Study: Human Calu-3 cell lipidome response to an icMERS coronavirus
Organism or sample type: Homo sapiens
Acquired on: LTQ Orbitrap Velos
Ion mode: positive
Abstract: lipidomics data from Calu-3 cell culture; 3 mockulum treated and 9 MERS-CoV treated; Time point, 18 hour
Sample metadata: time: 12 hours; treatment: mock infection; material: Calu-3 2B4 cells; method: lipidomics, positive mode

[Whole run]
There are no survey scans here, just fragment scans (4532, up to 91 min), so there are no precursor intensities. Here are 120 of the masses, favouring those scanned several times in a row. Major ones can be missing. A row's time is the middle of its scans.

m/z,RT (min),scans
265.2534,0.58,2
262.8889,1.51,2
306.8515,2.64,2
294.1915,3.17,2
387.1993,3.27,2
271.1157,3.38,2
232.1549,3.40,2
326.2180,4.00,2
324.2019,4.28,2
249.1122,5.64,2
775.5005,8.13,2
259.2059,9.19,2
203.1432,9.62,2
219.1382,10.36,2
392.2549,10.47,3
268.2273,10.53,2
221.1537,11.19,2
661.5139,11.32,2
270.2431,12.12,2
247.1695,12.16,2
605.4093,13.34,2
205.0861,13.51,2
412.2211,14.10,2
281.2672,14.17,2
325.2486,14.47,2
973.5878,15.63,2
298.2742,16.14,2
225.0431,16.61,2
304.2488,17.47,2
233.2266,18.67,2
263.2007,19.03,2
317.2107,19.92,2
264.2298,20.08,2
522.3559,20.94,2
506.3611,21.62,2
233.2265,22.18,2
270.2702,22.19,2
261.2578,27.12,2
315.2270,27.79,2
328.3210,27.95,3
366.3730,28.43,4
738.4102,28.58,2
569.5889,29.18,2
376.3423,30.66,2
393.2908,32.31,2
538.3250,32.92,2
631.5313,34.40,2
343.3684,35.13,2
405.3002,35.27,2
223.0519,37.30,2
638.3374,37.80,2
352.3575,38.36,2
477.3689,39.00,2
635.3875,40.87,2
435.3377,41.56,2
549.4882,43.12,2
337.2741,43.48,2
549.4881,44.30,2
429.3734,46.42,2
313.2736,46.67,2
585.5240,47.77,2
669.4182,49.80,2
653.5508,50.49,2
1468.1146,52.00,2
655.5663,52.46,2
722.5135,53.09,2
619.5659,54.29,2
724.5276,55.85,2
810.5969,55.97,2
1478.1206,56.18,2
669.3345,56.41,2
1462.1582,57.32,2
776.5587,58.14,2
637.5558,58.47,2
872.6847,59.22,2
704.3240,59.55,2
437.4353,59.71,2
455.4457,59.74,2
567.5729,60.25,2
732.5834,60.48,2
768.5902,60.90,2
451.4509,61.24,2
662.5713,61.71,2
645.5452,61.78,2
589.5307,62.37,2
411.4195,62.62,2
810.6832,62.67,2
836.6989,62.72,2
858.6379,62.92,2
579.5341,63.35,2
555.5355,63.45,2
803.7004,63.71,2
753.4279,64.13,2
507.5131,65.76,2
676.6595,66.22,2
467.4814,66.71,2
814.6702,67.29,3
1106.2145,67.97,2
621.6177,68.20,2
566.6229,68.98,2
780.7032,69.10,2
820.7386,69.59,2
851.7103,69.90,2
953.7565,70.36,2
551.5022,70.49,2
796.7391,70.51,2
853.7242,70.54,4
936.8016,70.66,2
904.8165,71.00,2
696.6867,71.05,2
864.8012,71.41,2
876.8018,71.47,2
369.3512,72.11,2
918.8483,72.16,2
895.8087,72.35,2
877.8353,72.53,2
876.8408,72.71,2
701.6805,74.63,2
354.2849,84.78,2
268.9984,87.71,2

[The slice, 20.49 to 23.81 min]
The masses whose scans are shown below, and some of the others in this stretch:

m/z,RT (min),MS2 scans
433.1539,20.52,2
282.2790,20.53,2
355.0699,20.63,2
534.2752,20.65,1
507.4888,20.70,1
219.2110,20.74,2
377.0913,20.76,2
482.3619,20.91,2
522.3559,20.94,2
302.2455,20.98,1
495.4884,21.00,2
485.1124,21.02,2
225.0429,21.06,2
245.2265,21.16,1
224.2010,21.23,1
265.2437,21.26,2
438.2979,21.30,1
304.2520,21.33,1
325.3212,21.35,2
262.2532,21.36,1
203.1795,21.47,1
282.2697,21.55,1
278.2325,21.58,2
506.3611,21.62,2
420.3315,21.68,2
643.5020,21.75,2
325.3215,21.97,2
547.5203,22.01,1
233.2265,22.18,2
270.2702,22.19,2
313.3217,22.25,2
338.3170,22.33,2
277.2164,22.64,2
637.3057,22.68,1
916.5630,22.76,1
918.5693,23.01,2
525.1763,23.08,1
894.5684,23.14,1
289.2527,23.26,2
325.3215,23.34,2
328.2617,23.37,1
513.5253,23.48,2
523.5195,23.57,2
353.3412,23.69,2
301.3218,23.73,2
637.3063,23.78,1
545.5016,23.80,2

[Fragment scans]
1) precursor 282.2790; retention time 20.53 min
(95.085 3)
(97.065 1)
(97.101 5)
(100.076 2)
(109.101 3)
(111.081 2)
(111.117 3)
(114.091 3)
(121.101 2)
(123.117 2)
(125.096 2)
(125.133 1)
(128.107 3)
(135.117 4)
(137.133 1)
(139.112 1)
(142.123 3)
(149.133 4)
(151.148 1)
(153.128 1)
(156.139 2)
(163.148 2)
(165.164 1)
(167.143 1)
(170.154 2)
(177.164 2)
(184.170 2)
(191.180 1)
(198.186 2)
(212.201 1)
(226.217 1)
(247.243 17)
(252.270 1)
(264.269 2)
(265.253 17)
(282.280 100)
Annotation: A weak lead: FA 18:1 amide, C18H35NO, [M+H]+. Confidence 0.61.
Annotated peaks:
- 95.085 C7H11+
- 97.065 C6H9O+
- 97.101 C7H13+
- 100.076 C5H10NO+
- 109.101 C8H13+
- 111.081 C7H11O+
- 111.117 C8H15+
- 114.091 C6H12NO+
- 121.101 C9H13+
- 123.117 C9H15+
- 125.096 C8H13O+
- 125.133 C9H17+
- 128.107 C7H14NO+
- 135.117 C10H15+
- 137.133 C10H17+
- 139.112 C9H15O+
- 142.123 C8H16NO+
- 149.133 C11H17+
- 151.148 C11H19+
- 153.128 C10H17O+
- 156.139 C9H18NO+
- 165.164 C12H21+
- 167.143 C11H19O+
- 170.154 C10H20NO+
- 184.170 C11H22NO+ loss of C7H14
- 198.186 C12H24NO+ loss of C6H12
- 212.201 C13H26NO+ loss of C5H10
- 226.217 C14H28NO+ loss of C4H8
- 247.243 C18H31+ loss of H2O + NH3
- 264.269 C18H34N+ loss of H2O
- 265.253 C18H33O+ loss of NH3
- 282.280 C18H36NO+ (precursor)

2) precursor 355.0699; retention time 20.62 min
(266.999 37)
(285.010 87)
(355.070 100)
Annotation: Reads as siloxane background ion. Confidence 0.95.

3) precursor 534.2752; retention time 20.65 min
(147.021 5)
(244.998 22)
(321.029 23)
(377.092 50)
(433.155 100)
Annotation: Ranked ion formulas (unconfirmed): C25H46NO7P2+ 0.29. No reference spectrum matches.

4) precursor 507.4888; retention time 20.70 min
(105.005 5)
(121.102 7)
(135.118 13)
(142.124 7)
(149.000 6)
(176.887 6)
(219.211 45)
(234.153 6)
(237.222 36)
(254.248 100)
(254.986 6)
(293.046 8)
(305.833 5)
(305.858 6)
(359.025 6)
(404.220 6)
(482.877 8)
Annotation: Best ion formula, uncertain: C32H63N2O2+. This scan alone may not settle the call. Confidence 0.89.
Annotated peaks:
- 121.102 C9H13+
- 135.118 C10H15+
- 142.124 C8H16NO+
- 219.211 C16H27+
- 237.222 C16H29O+
- 254.248 C16H32NO+

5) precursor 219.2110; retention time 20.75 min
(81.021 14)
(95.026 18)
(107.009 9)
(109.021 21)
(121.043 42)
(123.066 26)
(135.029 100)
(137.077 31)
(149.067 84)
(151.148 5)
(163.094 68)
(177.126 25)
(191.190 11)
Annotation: Composition C16H27+; not identified further. This scan alone may not settle the call. Much of the strong signal is not assigned to this ion.

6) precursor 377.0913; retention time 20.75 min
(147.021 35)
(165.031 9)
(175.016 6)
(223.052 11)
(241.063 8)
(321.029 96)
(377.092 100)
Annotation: Reads as metal adduct ion. Confidence 0.66.

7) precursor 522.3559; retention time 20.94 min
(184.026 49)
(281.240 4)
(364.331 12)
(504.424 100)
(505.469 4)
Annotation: Composition C26H53NO7P+; not identified further. This scan alone may not settle the call. Much of the strong signal is not assigned to this ion.

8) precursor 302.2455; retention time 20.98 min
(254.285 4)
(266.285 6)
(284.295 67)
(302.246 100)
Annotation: Composition C18H33NNaO+; not identified further. Another ion of the same compound would help confirm this.

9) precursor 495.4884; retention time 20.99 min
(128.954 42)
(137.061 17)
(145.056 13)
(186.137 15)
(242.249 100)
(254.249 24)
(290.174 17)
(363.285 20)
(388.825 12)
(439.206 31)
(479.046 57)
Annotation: Best ion formula, uncertain: C31H63N2O2+.

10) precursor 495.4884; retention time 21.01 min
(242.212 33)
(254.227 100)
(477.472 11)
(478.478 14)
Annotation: Best ion formula, uncertain: C31H63N2O2+. This scan alone may not settle the call. Much of the strong signal is not assigned to this ion.

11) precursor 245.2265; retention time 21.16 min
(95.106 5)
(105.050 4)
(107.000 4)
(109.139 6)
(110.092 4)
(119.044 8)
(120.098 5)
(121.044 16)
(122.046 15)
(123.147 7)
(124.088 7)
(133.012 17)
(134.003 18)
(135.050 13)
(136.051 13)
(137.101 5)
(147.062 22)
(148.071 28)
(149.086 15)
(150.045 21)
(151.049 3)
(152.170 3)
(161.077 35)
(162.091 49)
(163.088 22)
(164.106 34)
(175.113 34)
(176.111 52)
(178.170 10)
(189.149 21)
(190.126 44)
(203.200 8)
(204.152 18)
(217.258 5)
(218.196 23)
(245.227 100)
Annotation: Best ion formula, uncertain: C18H29+. Another ion of the same compound would help confirm this. Much of the strong signal is not assigned to this ion.

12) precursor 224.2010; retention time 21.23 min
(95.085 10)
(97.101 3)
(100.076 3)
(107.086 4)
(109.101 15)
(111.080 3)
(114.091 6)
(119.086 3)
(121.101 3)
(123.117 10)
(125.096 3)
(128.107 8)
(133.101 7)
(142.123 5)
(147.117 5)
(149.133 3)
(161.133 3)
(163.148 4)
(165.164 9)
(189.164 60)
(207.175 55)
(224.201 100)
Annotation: A weak lead: FA 14:2 amide, C14H25NO, [M+H]+. Confidence 0.75.
Annotated peaks:
- 95.085 C7H11+
- 97.101 C7H13+
- 100.076 C5H10NO+
- 107.086 C8H11+
- 109.101 C8H13+
- 111.080 C7H11O+
- 114.091 C6H12NO+
- 119.086 C9H11+
- 121.101 C9H13+
- 123.117 C9H15+
- 125.096 C8H13O+ loss of C6H13N
- 128.107 C7H14NO+ loss of C7H12
- 142.123 C8H16NO+ loss of C6H10
- 147.117 C11H15+
- 149.133 C11H17+ loss of C3H9NO
- 161.133 C12H17+
- 163.148 C12H19+ loss of C2H7NO
- 165.164 C12H21+ loss of C2H5NO
- 189.164 C14H21+ loss of H2O + NH3
- 207.175 C14H23O+ loss of NH3
- 224.201 C14H26NO+ (precursor)

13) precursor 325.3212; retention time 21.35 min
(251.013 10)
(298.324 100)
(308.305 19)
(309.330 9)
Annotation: Composition C20H41N2O+; not identified further. This scan alone may not settle the call. Much of the strong signal is not assigned to this ion.

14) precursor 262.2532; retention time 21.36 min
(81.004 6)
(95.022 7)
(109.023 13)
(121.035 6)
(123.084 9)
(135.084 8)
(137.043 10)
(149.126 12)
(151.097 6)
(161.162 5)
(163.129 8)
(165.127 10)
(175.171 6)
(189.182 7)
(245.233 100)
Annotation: Composition C18H32N+; not identified further. This scan alone may not settle the call. Much of the strong signal is not assigned to this ion.

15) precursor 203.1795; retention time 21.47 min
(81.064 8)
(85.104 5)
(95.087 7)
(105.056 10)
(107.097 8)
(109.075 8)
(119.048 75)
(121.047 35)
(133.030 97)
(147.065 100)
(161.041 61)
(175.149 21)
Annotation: Composition C15H23+; not identified further. This scan alone may not settle the call. Much of the strong signal is not assigned to this ion.

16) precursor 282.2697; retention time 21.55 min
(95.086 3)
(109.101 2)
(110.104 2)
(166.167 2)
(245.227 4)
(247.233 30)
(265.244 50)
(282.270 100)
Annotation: Losses from the precursor: NH3 to 265.244, H2O + NH3 to 247.233. No confident formula. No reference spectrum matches.

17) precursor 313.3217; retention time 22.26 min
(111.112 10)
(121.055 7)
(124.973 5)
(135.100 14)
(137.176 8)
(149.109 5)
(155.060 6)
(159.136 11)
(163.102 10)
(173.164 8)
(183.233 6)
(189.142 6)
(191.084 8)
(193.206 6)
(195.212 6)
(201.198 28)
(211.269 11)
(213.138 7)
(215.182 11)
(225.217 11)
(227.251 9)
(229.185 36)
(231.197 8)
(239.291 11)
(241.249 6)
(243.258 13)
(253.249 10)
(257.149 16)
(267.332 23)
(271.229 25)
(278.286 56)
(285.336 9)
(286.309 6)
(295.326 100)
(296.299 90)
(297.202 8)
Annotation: Best ion formula, uncertain: C19H41N2O+. Much of the strong signal is not assigned to this ion.

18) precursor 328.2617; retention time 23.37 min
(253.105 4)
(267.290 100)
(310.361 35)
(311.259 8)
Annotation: Composition C20H35NNaO+; not identified further. Another ion of the same compound would help confirm this. Much of the strong signal is not assigned to this ion.

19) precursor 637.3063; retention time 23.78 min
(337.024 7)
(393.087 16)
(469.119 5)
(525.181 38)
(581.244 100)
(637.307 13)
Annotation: Losses from the precursor: C4H8 to 581.244. Ranked ion formulas (unconfirmed): C29H49O15+ 0.88. The first would be C29H48O15 as [M+H]+. Under C29H49O15+: assigned product ions: 581.244 C25H41O15+, 525.181 C21H33O15+, 469.119 C17H25O15+, 393.087 C11H21O15+. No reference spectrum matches.

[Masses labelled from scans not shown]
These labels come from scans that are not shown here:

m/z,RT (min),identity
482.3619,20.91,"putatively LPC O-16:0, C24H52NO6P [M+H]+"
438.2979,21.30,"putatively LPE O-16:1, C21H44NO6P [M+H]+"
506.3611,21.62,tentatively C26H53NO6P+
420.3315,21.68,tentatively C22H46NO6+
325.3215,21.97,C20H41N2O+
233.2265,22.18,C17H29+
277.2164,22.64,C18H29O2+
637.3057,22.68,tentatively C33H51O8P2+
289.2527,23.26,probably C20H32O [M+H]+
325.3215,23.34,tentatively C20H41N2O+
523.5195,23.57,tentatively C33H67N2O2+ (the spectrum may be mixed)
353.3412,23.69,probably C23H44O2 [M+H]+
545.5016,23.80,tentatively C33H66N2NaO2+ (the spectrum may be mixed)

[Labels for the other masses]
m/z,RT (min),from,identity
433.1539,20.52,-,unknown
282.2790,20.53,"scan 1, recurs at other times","tentatively FA 18:1 amide, C18H35NO [M+H]+, usually a lab contaminant (perhaps background, or a peak's tail)"
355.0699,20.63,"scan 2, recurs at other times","probably a siloxane background ion (perhaps background, or a peak's tail)"
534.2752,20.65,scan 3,unknown
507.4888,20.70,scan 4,tentatively C32H63N2O2+
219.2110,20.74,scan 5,probably C16H27+ (the spectrum may be mixed)
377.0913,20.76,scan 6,probably a metal adduct ion
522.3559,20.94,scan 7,probably C26H53NO7P+ (the spectrum may be mixed)
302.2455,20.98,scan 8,probably C18H33NNaO+
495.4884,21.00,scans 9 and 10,tentatively C31H63N2O2+
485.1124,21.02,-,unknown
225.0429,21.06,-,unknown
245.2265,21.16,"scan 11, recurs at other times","tentatively C18H29+ (the spectrum may be mixed) (perhaps background, or a peak's tail)"
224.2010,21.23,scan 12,"tentatively FA 14:2 amide, C14H25NO [M+H]+"
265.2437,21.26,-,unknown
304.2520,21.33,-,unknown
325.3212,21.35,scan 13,probably C20H41N2O+ (the spectrum may be mixed)
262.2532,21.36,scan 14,probably C18H32N+ (the spectrum may be mixed)
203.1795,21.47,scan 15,probably C15H23+ (the spectrum may be mixed)
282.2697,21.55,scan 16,unknown
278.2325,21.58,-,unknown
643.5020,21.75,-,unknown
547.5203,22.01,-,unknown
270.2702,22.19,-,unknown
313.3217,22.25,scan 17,tentatively C19H41N2O+ (the spectrum may be mixed)
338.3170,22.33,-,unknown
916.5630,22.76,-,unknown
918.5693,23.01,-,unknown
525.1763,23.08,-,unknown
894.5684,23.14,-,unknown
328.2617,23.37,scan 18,probably C20H35NNaO+ (the spectrum may be mixed)
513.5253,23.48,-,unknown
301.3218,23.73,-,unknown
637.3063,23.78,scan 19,unknown